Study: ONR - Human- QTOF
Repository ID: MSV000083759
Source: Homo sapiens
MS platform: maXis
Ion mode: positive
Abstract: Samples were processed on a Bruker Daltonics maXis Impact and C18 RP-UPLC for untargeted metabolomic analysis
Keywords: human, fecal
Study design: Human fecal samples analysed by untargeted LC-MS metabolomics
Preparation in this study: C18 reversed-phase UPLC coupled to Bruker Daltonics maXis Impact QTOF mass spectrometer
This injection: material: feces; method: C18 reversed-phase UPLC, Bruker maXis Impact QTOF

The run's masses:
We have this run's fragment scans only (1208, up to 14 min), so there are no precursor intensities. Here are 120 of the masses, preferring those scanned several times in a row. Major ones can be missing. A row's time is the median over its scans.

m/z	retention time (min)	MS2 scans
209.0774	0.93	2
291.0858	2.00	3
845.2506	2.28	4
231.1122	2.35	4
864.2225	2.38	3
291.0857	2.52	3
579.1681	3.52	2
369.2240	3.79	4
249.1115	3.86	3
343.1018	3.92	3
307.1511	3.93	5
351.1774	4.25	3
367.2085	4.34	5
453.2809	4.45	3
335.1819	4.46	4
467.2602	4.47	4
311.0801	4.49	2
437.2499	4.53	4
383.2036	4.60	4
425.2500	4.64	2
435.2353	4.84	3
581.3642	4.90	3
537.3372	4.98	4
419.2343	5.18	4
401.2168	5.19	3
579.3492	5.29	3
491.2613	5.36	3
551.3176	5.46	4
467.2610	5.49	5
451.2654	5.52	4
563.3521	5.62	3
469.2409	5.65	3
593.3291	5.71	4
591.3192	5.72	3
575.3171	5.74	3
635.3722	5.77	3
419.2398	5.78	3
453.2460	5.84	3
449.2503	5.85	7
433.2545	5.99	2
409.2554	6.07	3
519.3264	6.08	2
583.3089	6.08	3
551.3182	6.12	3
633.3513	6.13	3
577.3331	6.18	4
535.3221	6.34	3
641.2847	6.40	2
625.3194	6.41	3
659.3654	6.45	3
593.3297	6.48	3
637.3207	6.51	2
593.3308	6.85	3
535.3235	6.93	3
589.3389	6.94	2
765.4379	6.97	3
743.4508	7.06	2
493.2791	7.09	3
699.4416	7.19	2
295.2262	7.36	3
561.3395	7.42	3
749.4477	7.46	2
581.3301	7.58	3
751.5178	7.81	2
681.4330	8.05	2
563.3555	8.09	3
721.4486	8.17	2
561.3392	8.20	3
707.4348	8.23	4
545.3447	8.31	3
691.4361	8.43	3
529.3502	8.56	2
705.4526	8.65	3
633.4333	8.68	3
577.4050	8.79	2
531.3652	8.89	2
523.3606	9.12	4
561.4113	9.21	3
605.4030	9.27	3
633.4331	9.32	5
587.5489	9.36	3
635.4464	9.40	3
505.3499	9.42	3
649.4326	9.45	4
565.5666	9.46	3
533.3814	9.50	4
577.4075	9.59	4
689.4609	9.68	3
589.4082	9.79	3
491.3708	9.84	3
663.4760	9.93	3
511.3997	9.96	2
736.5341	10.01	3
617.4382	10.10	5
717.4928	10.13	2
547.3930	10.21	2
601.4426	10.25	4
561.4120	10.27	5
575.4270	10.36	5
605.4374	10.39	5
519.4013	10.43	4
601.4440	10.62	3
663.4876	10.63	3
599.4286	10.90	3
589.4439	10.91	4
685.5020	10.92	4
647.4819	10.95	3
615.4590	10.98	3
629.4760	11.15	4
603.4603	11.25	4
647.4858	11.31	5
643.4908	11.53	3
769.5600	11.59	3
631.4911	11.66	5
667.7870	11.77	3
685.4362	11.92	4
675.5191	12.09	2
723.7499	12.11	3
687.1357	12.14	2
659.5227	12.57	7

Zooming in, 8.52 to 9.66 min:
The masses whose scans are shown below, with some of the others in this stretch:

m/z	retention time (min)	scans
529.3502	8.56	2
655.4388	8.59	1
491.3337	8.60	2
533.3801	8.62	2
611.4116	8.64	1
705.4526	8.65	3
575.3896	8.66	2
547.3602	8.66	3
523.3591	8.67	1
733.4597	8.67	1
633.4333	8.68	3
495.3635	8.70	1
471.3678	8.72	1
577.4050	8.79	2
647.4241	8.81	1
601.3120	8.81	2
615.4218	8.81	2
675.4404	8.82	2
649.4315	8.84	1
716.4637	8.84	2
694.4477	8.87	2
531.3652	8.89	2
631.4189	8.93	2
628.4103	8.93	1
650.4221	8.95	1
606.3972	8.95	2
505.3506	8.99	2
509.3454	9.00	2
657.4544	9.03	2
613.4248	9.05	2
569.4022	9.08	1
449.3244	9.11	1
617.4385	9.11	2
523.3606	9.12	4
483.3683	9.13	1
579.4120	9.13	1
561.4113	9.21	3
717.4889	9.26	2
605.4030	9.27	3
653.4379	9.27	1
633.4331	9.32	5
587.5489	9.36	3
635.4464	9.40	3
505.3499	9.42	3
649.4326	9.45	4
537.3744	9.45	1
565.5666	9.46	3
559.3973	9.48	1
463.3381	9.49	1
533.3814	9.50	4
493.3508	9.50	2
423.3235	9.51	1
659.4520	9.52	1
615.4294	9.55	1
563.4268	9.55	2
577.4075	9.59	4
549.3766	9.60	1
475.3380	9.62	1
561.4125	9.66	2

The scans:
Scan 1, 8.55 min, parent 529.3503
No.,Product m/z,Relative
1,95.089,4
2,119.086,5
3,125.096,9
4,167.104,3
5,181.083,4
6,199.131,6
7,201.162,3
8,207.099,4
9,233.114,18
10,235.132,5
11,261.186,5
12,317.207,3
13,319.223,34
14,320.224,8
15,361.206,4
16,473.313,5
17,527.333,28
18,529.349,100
Best ion formula, uncertain: C30H50NaO6+. A better scan would help confirm this.
Fragment ions: 119.086 = C9H11+; 125.096 = C8H13O+; 167.104 = C8H16NaO2+; 181.083 = C8H14NaO3+; 199.131 = C11H19O3+; 207.099 = C10H16NaO3+; 233.114 = C12H18NaO3+; 235.132 = C14H19O3+; 317.207 = C18H30NaO3+; 319.223 = C18H32NaO3+; 529.349 = C30H50NaO6+ (precursor)

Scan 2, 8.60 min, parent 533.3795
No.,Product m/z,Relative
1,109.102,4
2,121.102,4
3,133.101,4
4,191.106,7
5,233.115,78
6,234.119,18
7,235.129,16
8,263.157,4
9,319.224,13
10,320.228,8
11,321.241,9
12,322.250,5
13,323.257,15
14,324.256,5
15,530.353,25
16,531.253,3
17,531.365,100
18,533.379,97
Best ion formula, uncertain: C30H54NaO6+.

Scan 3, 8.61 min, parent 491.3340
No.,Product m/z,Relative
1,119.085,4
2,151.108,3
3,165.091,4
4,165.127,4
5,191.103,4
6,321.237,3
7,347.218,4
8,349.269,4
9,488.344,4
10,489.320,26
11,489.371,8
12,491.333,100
Best ion formula, uncertain: C27H48NaO6+. A better scan would help confirm this.

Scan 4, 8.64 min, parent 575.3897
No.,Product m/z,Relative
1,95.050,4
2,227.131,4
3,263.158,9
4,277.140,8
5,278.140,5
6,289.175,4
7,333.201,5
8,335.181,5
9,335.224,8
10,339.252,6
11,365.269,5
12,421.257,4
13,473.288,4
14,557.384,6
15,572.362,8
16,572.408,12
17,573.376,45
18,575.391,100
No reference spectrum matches. Formula: undetermined. Small ions: 95.050 C6H7O+.

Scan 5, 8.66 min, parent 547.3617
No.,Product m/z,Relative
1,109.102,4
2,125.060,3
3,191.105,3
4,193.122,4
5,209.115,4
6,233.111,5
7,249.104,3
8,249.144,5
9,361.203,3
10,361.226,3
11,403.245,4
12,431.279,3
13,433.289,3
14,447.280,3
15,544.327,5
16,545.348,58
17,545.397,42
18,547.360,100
Best ion formula, uncertain: C32H51O7+.

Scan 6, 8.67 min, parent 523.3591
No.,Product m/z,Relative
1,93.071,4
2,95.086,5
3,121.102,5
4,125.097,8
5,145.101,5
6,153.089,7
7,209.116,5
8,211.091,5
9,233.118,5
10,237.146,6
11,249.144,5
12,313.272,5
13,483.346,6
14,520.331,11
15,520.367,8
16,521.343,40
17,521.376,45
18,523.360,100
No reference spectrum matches. Formula: undetermined. Small ions: 145.101 C11H13+.

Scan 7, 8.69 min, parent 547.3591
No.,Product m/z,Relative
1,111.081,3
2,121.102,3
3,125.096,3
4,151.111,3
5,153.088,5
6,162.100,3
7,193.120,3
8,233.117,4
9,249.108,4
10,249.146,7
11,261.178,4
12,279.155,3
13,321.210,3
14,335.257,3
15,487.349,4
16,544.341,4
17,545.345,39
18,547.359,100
Best ion formula, uncertain: C30H52NaO7+.

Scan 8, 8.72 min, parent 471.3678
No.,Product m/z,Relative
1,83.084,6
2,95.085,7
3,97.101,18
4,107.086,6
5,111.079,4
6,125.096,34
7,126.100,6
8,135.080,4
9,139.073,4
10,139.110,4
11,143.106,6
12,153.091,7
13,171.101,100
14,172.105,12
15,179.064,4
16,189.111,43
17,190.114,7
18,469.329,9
Ion C27H51O6+, likely [M+H]+ of C27H50O6; structure open. Likely class: Fatty Acyls.
Structure candidates for C27H50O6 [M+H]+, most likely first: 12-(8-carboxyoctanoyloxy)octadecanoic acid, CCCCCCC(CCCCCCCCCCC(=O)O)OC(=O)CCCCCCCC(=O)O, p=0.42; other, p=0.58
Fragment ions: 83.084 = C6H11+; 95.085 = C7H11+; 97.101 = C7H13+; 107.086 = C8H11+; 125.096 = C8H13O+; 135.080 = C9H11O+; 143.106 = C8H15O2+; 153.091 = C9H13O2+; 171.101 = C9H15O3+; 189.111 = C9H17O4+

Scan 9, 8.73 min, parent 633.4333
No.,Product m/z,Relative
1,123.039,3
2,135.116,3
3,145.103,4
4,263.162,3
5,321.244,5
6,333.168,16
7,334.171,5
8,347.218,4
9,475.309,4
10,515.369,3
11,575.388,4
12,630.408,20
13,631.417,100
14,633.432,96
Best ion formula, uncertain: C35H62NaO8+.

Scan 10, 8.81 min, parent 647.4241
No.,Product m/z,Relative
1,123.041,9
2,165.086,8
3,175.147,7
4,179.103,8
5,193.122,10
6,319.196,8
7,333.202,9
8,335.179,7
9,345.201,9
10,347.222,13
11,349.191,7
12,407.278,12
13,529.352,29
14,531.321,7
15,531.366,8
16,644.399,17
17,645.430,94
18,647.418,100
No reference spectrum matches. Formula: undetermined.

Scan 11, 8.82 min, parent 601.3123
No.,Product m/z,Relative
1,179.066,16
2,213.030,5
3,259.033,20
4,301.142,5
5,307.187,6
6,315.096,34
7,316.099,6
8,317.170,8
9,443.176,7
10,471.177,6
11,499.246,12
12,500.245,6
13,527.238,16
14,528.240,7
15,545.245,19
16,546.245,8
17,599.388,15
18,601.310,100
Ion C28H51NaO10P+, likely [M+Na]+ of C28H51O10P; structure open.
Fragment ions: 179.066 = C8H12NaO3+; 259.033 = C8H13NaO6P+; 301.142 = C18H21O4+; 307.187 = C16H28NaO4+; 315.096 = C12H21NaO6P+; 499.246 = C25H40O8P+; 527.238 = C24H41NaO9P+ loss of C4H10O; 545.245 = C24H43NaO10P+ loss of C4H8; 601.310 = C28H51NaO10P+ (precursor)

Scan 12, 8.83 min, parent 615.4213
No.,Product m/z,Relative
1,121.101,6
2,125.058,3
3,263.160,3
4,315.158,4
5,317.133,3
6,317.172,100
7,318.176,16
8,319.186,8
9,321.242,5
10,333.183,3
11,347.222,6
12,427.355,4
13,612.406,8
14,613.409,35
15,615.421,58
Best ion formula, uncertain: C35H60NaO7+.
Structure candidates for C35H60O7 [M+Na]+, most likely first: CCCCCCCCC(O)C1CCC(C2CCC(C(O)CCCCC(=O)CCCCCCCC3=CC(C)OC3=O)O2)O1, p=0.06; CCCCCCCCCCCCC(O)C1CCC(C(O)CCCCC(=O)CC2CCCC(CC3=CC(C)OC3=O)O2)O1, p=0.05; CCCCCCCCCCCCC(O)C1CCC(C(O)CCCCCC(=O)CC2CCC(CC3=CC(C)OC3=O)O2)O1, p=0.04; other, p=0.85
Fragment ions: 121.101 = C9H13+; 317.172 = C17H26NaO4+; 319.186 = C17H28NaO4+; 321.242 = C20H33O3+; 347.222 = C21H31O4+; 615.421 = C35H60NaO7+ (precursor)

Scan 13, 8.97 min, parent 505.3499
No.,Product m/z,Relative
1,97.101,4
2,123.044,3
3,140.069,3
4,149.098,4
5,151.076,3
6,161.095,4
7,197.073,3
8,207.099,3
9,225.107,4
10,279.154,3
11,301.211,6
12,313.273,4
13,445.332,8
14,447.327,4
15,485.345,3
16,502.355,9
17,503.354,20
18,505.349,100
Best ion formula, uncertain: C30H49O6+. A better scan would help confirm this.

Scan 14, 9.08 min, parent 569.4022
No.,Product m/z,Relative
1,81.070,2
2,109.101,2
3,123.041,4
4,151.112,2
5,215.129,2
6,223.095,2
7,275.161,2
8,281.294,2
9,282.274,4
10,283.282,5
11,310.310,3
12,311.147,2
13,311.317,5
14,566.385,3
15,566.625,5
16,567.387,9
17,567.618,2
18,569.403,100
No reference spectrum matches. Formula: undetermined. Small ions: 151.112 C10H15O+, 109.101 C8H13+, 81.070 C6H9+.

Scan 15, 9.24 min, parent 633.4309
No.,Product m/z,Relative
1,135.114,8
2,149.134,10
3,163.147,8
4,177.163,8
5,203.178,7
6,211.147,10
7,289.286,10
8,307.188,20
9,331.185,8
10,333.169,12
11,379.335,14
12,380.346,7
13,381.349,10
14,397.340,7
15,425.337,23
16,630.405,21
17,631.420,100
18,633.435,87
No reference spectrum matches. Formula: undetermined. Small ions: 163.147 C12H19+.

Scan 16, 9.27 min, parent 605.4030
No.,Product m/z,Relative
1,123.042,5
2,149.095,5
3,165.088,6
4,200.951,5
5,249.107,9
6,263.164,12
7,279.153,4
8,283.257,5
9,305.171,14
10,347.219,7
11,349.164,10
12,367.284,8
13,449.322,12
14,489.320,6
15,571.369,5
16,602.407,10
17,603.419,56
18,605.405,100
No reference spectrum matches. Formula: undetermined. Small ions: 149.095 C10H13O+.

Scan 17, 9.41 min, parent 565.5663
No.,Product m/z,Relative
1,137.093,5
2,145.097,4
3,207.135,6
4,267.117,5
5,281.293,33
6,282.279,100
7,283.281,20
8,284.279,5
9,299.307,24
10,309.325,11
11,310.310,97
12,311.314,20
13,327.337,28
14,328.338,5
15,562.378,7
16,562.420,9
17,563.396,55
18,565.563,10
Likely N-[2-(hexadecanoylamino)ethyl]octadecanamide, CCCCCCCCCCCCCCCCCC(=O)NCCNC(=O)CCCCCCCCCCCCCCC or a close isomer (C36H72N2O2, [M+H]+). Likely class: Fatty Acyls. A better scan would help confirm this.
Fragment ions: 145.097 = C6H13N2O2+; 282.279 = C18H36NO+; 309.325 = C20H41N2+; 310.310 = C20H40NO+; 327.337 = C20H43N2O+; 565.563 = C36H73N2O2+ (precursor)

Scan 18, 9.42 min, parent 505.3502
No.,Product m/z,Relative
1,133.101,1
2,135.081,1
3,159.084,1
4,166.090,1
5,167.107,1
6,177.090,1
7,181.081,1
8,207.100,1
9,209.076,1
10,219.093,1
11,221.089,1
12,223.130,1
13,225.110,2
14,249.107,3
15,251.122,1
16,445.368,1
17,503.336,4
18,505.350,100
Best ion formula, uncertain: C30H49O6+.

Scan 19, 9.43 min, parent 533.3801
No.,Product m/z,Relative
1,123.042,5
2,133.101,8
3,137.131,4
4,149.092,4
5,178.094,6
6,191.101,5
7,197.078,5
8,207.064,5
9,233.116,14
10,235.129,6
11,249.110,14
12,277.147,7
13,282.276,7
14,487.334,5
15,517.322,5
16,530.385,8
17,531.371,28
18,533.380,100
Best ion formula, uncertain: C30H54NaO6+. A better scan would help confirm this.

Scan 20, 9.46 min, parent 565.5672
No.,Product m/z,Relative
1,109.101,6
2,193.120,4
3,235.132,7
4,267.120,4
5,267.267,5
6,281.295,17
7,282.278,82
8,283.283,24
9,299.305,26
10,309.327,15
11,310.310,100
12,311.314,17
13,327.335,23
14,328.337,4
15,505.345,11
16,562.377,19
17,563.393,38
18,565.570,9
Tentatively N-[2-(hexadecanoylamino)ethyl]octadecanamide, CCCCCCCCCCCCCCCCCC(=O)NCCNC(=O)CCCCCCCCCCCCCCC or a related isomer (C36H72N2O2, [M+H]+). A better scan would help confirm this.
Fragment ions: 109.101 = C8H13+; 267.267 = C18H35O+; 281.295 = C18H37N2+; 282.278 = C18H36NO+; 299.305 = C18H39N2O+; 310.310 = C20H40NO+; 327.335 = C20H43N2O+; 565.570 = C36H73N2O2+ (precursor)

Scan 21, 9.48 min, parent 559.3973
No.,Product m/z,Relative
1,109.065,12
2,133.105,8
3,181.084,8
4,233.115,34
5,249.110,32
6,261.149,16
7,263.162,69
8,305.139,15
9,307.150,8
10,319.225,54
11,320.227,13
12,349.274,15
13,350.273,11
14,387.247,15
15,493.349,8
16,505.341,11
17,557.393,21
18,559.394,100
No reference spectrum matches. Formula: undetermined. Small ions: 109.065 C7H9O+.

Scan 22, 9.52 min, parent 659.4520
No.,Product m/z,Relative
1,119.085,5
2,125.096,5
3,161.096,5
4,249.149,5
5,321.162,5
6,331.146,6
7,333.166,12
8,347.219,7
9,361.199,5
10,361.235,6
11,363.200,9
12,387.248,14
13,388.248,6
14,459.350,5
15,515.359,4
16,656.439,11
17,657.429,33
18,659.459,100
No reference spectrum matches. Formula: undetermined. Small ions: 125.096 C8H13O+, 119.085 C9H11+.

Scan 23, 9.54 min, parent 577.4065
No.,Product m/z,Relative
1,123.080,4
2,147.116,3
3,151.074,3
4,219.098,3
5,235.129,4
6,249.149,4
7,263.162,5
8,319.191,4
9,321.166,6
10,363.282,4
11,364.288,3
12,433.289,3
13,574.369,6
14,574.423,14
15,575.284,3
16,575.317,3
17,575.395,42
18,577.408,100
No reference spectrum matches. Formula: undetermined. Small ions: 147.116 C11H15+, 123.080 C8H11O+.

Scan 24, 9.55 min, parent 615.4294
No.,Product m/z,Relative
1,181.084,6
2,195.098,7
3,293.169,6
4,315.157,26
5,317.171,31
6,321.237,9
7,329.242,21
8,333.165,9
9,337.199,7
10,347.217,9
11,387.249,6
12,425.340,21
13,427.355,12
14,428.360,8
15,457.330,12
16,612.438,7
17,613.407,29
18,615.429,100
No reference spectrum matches. Formula: undetermined.

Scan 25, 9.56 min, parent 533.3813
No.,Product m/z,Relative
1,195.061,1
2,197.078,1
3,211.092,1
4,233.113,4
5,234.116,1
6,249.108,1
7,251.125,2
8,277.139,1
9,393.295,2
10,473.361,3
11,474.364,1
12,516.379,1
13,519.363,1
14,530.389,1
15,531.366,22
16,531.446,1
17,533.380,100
Best ion formula, uncertain: C30H54NaO6+. A better scan would help confirm this.

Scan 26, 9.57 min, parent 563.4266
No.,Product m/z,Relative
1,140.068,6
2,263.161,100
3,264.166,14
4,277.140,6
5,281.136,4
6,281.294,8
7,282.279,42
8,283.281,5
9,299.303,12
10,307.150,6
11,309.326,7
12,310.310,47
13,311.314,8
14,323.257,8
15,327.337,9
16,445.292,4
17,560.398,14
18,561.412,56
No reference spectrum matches. Formula: undetermined.

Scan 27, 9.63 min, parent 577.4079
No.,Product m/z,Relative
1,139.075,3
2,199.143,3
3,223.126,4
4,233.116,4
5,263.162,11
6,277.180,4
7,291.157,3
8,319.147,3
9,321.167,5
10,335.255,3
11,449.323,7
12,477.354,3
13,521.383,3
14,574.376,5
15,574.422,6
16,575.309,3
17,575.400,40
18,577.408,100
Best ion formula, uncertain: C34H57O7+.

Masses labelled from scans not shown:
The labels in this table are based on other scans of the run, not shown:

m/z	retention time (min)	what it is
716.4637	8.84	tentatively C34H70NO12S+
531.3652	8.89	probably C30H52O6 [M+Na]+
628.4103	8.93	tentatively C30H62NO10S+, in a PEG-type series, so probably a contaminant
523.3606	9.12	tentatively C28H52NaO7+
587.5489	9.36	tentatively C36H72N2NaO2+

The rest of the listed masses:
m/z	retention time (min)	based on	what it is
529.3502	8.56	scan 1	tentatively C30H50NaO6+
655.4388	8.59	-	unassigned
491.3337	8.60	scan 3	tentatively C27H48NaO6+
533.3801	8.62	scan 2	tentatively C30H54NaO6+
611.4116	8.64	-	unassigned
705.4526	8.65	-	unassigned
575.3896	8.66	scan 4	unassigned
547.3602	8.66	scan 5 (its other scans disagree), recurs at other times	tentatively C32H51O7+ (perhaps background, or a peak's tail)
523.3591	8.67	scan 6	unassigned
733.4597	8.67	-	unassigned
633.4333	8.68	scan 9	tentatively C35H62NaO8+
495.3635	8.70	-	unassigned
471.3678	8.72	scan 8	probably C27H50O6 [M+H]+
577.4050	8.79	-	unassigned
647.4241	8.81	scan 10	unassigned
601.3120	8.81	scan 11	probably C28H51O10P [M+Na]+
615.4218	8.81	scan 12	tentatively C35H60NaO7+
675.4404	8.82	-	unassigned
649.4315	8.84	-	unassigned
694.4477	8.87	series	probably an ethoxylated polymer, in a series with steps of C2H4O
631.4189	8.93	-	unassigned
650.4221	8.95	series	probably an ethoxylated polymer, in a series with steps of C2H4O
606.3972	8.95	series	probably an ethoxylated polymer, in a series with steps of C2H4O
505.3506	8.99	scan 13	tentatively C30H49O6+
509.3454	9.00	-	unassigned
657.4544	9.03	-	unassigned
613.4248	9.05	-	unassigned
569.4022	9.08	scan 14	unassigned
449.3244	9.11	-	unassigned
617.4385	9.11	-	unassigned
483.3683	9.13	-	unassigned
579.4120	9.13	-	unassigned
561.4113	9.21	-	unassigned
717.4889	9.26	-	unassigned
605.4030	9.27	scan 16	unassigned
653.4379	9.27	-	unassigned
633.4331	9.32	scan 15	unassigned
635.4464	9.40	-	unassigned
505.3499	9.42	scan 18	tentatively C30H49O6+
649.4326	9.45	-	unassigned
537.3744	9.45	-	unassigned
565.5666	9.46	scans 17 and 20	likely N-[2-(hexadecanoylamino)ethyl]octadecanamide or an isomer, C36H72N2O2 [M+H]+, usually a lab contaminant
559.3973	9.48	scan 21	unassigned
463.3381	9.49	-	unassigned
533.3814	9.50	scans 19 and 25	tentatively C30H54NaO6+
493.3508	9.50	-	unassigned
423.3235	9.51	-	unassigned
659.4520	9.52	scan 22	unassigned
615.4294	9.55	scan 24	unassigned
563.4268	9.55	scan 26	unassigned
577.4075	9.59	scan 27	tentatively C34H57O7+
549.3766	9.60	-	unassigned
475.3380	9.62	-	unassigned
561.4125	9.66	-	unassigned